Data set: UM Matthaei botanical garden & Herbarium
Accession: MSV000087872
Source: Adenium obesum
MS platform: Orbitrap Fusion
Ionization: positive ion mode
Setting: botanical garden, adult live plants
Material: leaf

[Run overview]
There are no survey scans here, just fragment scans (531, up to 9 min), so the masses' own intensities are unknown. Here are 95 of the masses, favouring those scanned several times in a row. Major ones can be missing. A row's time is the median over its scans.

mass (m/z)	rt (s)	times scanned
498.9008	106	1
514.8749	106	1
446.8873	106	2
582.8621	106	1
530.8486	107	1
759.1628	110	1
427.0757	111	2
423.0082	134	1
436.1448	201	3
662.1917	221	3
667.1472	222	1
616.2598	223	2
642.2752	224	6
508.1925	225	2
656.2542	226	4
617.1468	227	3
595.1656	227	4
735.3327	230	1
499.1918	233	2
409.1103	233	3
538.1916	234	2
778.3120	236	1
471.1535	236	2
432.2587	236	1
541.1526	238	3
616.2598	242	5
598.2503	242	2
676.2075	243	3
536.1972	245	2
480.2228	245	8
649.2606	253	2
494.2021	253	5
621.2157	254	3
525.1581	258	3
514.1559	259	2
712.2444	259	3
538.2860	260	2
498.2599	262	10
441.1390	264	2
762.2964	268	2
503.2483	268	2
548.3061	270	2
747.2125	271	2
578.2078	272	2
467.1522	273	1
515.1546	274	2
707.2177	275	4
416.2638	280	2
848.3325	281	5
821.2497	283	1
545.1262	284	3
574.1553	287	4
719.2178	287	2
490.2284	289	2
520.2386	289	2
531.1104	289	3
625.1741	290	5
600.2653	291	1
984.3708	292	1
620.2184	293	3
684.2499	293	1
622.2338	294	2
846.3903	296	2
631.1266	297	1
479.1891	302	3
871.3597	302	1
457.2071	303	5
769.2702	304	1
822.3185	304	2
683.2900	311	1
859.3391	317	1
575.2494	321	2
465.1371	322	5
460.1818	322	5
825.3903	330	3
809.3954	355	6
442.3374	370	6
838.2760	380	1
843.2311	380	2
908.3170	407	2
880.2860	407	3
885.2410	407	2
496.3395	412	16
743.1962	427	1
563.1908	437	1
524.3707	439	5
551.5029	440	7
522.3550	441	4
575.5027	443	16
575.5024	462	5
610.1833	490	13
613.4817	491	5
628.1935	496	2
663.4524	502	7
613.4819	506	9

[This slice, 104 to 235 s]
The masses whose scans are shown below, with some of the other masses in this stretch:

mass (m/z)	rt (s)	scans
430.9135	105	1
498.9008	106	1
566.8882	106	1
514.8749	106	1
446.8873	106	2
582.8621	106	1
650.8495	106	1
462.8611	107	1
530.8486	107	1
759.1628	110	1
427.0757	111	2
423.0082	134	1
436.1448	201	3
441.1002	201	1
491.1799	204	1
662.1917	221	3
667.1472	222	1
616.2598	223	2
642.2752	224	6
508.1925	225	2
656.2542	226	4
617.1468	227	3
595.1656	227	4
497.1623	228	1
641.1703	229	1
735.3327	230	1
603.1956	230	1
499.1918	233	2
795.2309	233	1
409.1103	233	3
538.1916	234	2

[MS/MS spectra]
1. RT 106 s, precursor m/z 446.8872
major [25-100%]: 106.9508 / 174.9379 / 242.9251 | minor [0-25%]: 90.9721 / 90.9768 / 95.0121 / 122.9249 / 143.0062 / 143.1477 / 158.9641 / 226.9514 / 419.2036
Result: Reads as inorganic or metal-containing ion. (p = 0.80)

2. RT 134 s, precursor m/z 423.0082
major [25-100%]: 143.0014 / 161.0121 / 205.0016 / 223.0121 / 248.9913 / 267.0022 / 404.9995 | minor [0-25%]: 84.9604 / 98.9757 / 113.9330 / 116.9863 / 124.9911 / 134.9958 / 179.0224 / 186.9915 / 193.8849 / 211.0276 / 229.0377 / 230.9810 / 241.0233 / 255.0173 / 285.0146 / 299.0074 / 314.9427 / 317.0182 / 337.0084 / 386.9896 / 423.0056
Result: Reads as metal adduct ion. (p = 0.62)

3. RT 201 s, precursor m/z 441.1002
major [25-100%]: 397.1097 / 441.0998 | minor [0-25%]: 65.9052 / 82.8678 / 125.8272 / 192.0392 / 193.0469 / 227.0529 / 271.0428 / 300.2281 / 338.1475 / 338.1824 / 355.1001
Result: Ion C17H22NaO12+, likely [M+Na]+ of C17H22O12; structure open. (p = 0.98). Class: Organooxygen compounds.
Peak assignments:
- 441.0998 C17H22NaO12+ (precursor)
- 397.1097 C16H22NaO10+ (loss of CO2)
- 355.1001 C14H20NaO9+ (loss of C3H2O3)
- 271.0428 C9H12NaO8+ (loss of C8H10O4)
- 227.0529 C8H12NaO6+
- 193.0469 C8H10NaO4+
- 192.0392 C8H9NaO4+•
Ranked candidates for C17H22O12 [M+Na]+:
- COc1cc(O)cc(OC)c1OC1OC(COC(=O)CC(=O)O)C(O)C(O)C1O (in silico) (13%)
- COc1cc(OC2OC(COC(=O)CC(=O)O)C(O)C(O)C2O)cc(OC)c1O (in silico) (11%)
- something else (76%)

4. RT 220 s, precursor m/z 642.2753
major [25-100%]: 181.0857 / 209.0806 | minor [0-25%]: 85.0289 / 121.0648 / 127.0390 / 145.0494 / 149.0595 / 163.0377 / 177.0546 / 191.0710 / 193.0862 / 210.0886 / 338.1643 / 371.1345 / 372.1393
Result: Ion C30H44NO14+, likely [M+NH4]+ of C30H40O14; structure open. (p = 0.85).
Peak assignments:
- 209.0806 C11H13O4+
- 193.0862 C11H13O3+
- 181.0857 C10H13O3+
- 149.0595 C9H9O2+
- 85.0289 C4H5O2+

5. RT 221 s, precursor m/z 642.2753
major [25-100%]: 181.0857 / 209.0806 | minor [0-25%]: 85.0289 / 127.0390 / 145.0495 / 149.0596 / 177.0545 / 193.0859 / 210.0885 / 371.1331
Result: Ion C30H44NO14+, likely [M+NH4]+ of C30H40O14; structure open. (p = 0.86).
Peak assignments:
- 371.1331 C17H23O9+
- 209.0806 C11H13O4+
- 193.0859 C11H13O3+
- 181.0857 C10H13O3+
- 149.0596 C9H9O2+
- 145.0495 C6H9O4+
- 85.0289 C4H5O2+

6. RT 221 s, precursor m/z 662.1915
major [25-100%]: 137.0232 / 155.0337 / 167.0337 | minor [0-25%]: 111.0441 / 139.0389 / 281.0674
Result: Ion C27H36NO18+, likely [M+NH4]+ of C27H32O18; structure open. (p = 0.94).
Peak assignments:
- 167.0337 C8H7O4+
- 155.0337 C7H7O4+
- 139.0389 C7H7O3+
- 137.0232 C7H5O3+
- 111.0441 C6H7O2+

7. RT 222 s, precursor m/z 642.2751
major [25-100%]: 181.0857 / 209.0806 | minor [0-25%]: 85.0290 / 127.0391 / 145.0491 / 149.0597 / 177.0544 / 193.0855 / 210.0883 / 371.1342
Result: Ion C30H44NO14+, likely [M+NH4]+ of C30H40O14; structure open. (p = 0.87).
Peak assignments:
- 371.1342 C17H23O9+
- 209.0806 C11H13O4+
- 193.0855 C11H13O3+
- 181.0857 C10H13O3+
- 177.0544 C10H9O3+
- 149.0597 C9H9O2+
- 145.0491 C6H9O4+
- 85.0290 C4H5O2+

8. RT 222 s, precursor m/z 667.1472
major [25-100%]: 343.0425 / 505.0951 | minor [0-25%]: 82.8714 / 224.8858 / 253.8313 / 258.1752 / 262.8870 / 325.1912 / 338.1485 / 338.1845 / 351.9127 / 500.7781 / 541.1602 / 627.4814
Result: Comes out with scan 6, and together they fit one molecule, C27H32O18, as [M+NH4]+ there and [M+Na]+ here. The ion is then C27H32NaO18+.
Peak assignments:
- 505.0951 C21H22NaO13+ (loss of C6H10O5)
- 343.0425 C15H12NaO8+
- 338.1485 C19H23NaO4+•

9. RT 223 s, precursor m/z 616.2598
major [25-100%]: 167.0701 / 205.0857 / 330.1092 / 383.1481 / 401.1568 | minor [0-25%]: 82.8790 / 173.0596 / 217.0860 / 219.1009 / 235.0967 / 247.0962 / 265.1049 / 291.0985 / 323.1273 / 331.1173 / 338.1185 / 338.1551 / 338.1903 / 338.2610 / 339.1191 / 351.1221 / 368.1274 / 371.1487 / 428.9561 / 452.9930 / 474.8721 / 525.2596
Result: Ion C28H42NO14+, likely [M+NH4]+ of C28H38O14; structure open. (p = 0.97). Class: Lignan glycosides.
Peak assignments:
- 338.1903 C25H24N+
- 338.1551 C24H20NO+
- 338.1185 C23H16NO2+
- 331.1173 C18H19O6+
- 330.1092 C18H18O6+•
- 323.1273 C20H19O4+
- 247.0962 C14H15O4+
- 235.0967 C13H15O4+
- 219.1009 C13H15O3+
- 217.0860 C13H13O3+
- 205.0857 C12H13O3+
- 173.0596 C11H9O2+
- 167.0701 C9H11O3+

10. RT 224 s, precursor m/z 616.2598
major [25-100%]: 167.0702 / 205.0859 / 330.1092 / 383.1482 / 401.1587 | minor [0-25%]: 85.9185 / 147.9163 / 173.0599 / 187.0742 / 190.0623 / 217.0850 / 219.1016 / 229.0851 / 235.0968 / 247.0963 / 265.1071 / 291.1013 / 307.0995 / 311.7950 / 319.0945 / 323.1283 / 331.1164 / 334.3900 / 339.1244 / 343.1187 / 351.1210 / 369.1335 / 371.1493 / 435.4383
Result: Ion C28H42NO14+, likely [M+NH4]+ of C28H38O14; structure open.

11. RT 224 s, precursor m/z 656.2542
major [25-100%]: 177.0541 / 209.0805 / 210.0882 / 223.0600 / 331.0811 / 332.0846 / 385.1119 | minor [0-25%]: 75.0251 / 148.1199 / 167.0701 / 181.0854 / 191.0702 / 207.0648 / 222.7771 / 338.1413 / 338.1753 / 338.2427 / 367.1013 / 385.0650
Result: Ion C30H42NO15+, likely [M+NH4]+ of C30H38O15; structure open. (p = 0.79).
Peak assignments:
- 385.1119 C17H21O10+
- 367.1013 C17H19O9+
- 338.1753 C21H24NO3+
- 331.0811 C17H15O7+
- 223.0600 C11H11O5+
- 210.0882 C11H14O4+•
- 209.0805 C11H13O4+
- 207.0648 C11H11O4+
- 191.0702 C11H11O3+
- 181.0854 C10H13O3+
- 177.0541 C10H9O3+
- 167.0701 C9H11O3+

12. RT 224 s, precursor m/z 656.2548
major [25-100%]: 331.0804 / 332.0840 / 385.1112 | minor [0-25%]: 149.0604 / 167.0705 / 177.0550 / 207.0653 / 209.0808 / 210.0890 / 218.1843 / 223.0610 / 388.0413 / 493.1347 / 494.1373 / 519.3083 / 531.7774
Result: Best ion formula, uncertain: C30H42NO15+. This scan alone may not settle the call. (p = 0.80).
Peak assignments:
- 332.0840 C9H18NO12+
- 331.0804 C17H15O7+
- 223.0610 C11H11O5+
- 209.0808 C11H13O4+
- 207.0653 C11H11O4+
- 177.0550 C10H9O3+
- 167.0705 C9H11O3+

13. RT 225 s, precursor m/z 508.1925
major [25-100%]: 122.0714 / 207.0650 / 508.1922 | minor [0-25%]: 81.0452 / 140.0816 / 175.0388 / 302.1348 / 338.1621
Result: Best ion formula, uncertain: C21H32NO13+. What was isolated is the M+2 isotope of that ion.

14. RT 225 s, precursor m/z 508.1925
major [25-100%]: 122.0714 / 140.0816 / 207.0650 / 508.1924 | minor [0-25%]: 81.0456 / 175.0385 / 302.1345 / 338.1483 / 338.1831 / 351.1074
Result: Best ion formula, uncertain: C21H32NO13+. What was isolated is the M+2 isotope of that ion.

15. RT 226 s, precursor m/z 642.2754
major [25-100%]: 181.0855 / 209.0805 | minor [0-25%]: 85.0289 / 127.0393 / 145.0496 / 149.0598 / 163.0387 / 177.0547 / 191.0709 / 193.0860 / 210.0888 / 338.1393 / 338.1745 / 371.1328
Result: Ion C30H44NO14+, likely [M+NH4]+ of C30H40O14; structure open. (p = 0.86).
Peak assignments:
- 209.0805 C11H13O4+
- 193.0860 C11H13O3+
- 181.0855 C10H13O3+
- 177.0547 C10H9O3+
- 149.0598 C9H9O2+
- 85.0289 C4H5O2+

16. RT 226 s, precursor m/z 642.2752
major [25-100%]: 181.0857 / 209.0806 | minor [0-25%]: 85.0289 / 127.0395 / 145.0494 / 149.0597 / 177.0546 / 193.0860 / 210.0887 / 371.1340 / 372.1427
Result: Ion C30H44NO14+, likely [M+NH4]+ of C30H40O14; structure open. (p = 0.86).
Peak assignments:
- 371.1340 C17H23O9+
- 209.0806 C11H13O4+
- 193.0860 C11H13O3+
- 181.0857 C10H13O3+
- 177.0546 C10H9O3+
- 149.0597 C9H9O2+
- 85.0289 C4H5O2+

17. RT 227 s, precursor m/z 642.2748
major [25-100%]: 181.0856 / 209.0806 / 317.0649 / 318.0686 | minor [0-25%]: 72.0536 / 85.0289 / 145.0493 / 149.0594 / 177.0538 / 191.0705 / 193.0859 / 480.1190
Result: The ion is C30H44NO14+. This scan alone may not settle the call. (p = 0.93).
Peak assignments:
- 318.0686 C8H16NO12+
- 317.0649 C16H13O7+
- 209.0806 C11H13O4+
- 193.0859 C11H13O3+
- 181.0856 C10H13O3+
- 177.0538 C10H9O3+
- 149.0594 C9H9O2+
- 145.0493 C6H9O4+
- 85.0289 C4H5O2+

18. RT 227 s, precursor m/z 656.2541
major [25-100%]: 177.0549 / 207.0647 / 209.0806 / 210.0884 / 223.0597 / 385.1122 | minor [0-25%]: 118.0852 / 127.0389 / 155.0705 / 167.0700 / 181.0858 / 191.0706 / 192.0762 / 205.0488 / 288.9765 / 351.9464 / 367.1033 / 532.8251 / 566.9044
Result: Ion C30H42NO15+, likely [M+NH4]+ of C30H38O15; structure open. (p = 0.82).
Peak assignments:
- 385.1122 C17H21O10+
- 367.1033 C17H19O9+
- 223.0597 C11H11O5+
- 210.0884 C11H14O4+•
- 209.0806 C11H13O4+
- 207.0647 C11H11O4+
- 205.0488 C11H9O4+
- 191.0706 C11H11O3+
- 181.0858 C10H13O3+
- 177.0549 C10H9O3+
- 167.0700 C9H11O3+
- 155.0705 C8H11O3+
- 127.0389 C6H7O3+

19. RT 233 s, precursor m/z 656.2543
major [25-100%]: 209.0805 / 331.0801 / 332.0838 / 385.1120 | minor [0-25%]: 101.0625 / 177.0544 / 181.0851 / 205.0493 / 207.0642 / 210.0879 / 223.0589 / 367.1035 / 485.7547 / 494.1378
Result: Best ion formula, uncertain: C30H42NO15+. This scan alone may not settle the call. (p = 0.80).
Peak assignments:
- 385.1120 C17H21O10+
- 367.1035 C17H19O9+
- 332.0838 C9H18NO12+
- 331.0801 C17H15O7+
- 210.0879 C11H14O4+•
- 209.0805 C11H13O4+
- 205.0493 C11H9O4+
- 181.0851 C10H13O3+
- 177.0544 C10H9O3+

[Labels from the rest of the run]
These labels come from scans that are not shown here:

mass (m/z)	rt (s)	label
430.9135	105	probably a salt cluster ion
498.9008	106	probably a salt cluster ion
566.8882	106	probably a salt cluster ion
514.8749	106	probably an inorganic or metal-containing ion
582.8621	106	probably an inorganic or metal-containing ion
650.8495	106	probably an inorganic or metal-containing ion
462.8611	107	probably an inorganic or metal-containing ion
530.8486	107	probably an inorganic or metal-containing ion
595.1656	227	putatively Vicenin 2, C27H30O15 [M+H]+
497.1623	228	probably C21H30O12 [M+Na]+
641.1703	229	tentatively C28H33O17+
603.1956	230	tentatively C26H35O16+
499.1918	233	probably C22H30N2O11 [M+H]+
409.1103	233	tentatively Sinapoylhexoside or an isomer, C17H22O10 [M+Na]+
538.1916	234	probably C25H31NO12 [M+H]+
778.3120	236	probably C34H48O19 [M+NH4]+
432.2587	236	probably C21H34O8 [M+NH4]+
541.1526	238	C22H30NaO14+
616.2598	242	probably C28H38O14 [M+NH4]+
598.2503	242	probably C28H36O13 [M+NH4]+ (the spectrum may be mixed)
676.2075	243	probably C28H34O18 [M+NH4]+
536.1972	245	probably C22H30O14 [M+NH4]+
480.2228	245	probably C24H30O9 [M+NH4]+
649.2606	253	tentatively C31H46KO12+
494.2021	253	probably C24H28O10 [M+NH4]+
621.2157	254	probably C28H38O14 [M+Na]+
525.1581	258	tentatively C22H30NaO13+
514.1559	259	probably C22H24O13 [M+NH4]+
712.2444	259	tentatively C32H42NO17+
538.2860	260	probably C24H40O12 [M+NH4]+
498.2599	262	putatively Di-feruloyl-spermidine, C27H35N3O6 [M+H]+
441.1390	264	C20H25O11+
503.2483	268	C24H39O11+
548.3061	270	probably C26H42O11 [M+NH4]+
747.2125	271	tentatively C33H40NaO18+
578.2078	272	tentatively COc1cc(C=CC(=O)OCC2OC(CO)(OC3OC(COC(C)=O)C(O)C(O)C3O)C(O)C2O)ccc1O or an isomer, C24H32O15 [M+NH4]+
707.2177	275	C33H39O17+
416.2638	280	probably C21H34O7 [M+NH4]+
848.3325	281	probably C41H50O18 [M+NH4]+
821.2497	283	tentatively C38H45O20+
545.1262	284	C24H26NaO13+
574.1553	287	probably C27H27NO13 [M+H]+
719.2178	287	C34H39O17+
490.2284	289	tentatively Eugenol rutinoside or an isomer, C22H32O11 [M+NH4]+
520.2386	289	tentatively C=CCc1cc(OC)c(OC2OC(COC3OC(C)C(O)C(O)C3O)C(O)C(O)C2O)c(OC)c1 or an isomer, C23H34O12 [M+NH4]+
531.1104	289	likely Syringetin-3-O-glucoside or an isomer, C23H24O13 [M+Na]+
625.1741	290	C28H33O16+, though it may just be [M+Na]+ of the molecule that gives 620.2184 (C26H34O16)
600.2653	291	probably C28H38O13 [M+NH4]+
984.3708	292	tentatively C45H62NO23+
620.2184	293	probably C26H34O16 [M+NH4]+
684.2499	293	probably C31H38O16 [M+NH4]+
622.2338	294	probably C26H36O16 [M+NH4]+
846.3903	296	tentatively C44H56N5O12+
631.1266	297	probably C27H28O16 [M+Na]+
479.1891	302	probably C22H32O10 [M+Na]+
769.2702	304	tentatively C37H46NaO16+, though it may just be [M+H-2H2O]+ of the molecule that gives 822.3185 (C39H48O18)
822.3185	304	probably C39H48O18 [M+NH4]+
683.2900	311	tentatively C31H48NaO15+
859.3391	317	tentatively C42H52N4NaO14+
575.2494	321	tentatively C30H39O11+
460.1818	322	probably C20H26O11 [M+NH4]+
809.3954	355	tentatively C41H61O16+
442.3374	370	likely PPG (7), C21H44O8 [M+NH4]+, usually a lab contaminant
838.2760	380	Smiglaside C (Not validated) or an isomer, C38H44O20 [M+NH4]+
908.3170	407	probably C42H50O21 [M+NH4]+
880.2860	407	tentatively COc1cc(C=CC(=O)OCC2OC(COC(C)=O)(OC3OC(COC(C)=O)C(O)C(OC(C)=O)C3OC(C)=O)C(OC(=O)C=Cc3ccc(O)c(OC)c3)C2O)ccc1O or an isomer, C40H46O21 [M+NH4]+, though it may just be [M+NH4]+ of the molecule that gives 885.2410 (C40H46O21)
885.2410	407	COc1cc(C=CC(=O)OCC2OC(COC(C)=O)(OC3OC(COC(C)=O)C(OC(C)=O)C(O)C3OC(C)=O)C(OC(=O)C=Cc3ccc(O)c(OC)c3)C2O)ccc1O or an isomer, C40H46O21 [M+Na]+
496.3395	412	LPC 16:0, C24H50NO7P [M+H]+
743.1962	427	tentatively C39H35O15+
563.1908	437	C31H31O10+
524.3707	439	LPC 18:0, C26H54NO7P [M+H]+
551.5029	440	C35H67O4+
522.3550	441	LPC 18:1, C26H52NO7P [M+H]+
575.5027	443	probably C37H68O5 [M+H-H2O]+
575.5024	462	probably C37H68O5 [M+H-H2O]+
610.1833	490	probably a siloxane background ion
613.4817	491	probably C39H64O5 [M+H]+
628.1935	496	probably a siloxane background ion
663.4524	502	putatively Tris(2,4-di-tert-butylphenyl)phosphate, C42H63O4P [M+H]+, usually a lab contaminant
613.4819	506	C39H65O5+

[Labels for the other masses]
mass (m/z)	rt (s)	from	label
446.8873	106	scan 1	probably an inorganic or metal-containing ion
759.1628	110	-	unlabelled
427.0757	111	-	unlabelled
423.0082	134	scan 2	probably a metal adduct ion
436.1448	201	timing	probably [M+NH4]+ of the molecule that gives 441.1002 (C17H22O12)
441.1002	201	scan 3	probably C17H22O12 [M+Na]+
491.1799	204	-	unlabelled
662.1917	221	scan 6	probably C27H32O18 [M+NH4]+
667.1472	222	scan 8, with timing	probably [M+Na]+ of the molecule that gives 662.1917 (C27H32O18)
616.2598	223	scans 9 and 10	probably C28H38O14 [M+NH4]+
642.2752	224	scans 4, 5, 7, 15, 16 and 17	probably C30H40O14 [M+NH4]+
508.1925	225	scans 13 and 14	perhaps an isotope peak of C21H32NO13+
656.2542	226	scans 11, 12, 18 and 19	probably C30H38O15 [M+NH4]+
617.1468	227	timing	probably [M+Na]+ of the molecule that gives 595.1656 (putatively Vicenin 2)
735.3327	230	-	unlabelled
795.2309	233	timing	probably [2M+Na]+ of the molecule that gives 409.1103 (tentatively Sinapoylhexoside or an isomer)
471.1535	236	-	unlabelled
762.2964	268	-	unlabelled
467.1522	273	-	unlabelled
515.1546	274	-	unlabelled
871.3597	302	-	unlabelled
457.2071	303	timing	probably [M+H]+ of the molecule that gives 479.1891 (C22H32O10)
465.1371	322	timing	probably [M+Na]+ of the molecule that gives 460.1818 (C20H26O11)
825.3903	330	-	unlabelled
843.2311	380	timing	probably [M+Na]+ of the molecule that gives 838.2760 (Smiglaside C (Not validated) or an isomer)

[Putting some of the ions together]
- At 201 s, 2 masses probably come from one molecule, C17H22O12: 441.1002 [M+Na]+ and 436.1448 [M+NH4]+.
- At 221 s, 2 masses probably come from one molecule, C27H32O18: 662.1917 [M+NH4]+ and 667.1472 [M+Na]+.
- At 227 s, 2 masses probably come from one molecule, putatively Vicenin 2 (C27H30O15): 595.1656 [M+H]+ and 617.1468 [M+Na]+.
- At 233 s, 2 masses probably come from one molecule, tentatively Sinapoylhexoside or an isomer (C17H22O10): 409.1103 [M+Na]+ and 795.2309 [2M+Na]+.
- At 302 s, 2 masses probably come from one molecule, C22H32O10: 479.1891 [M+Na]+ and 457.2071 [M+H]+.
- At 322 s, 2 masses probably come from one molecule, C20H26O11: 460.1818 [M+NH4]+ and 465.1371 [M+Na]+.
- At 380 s, 2 masses probably come from one molecule, Smiglaside C (Not validated) or an isomer (C38H44O20): 838.2760 [M+NH4]+ and 843.2311 [M+Na]+.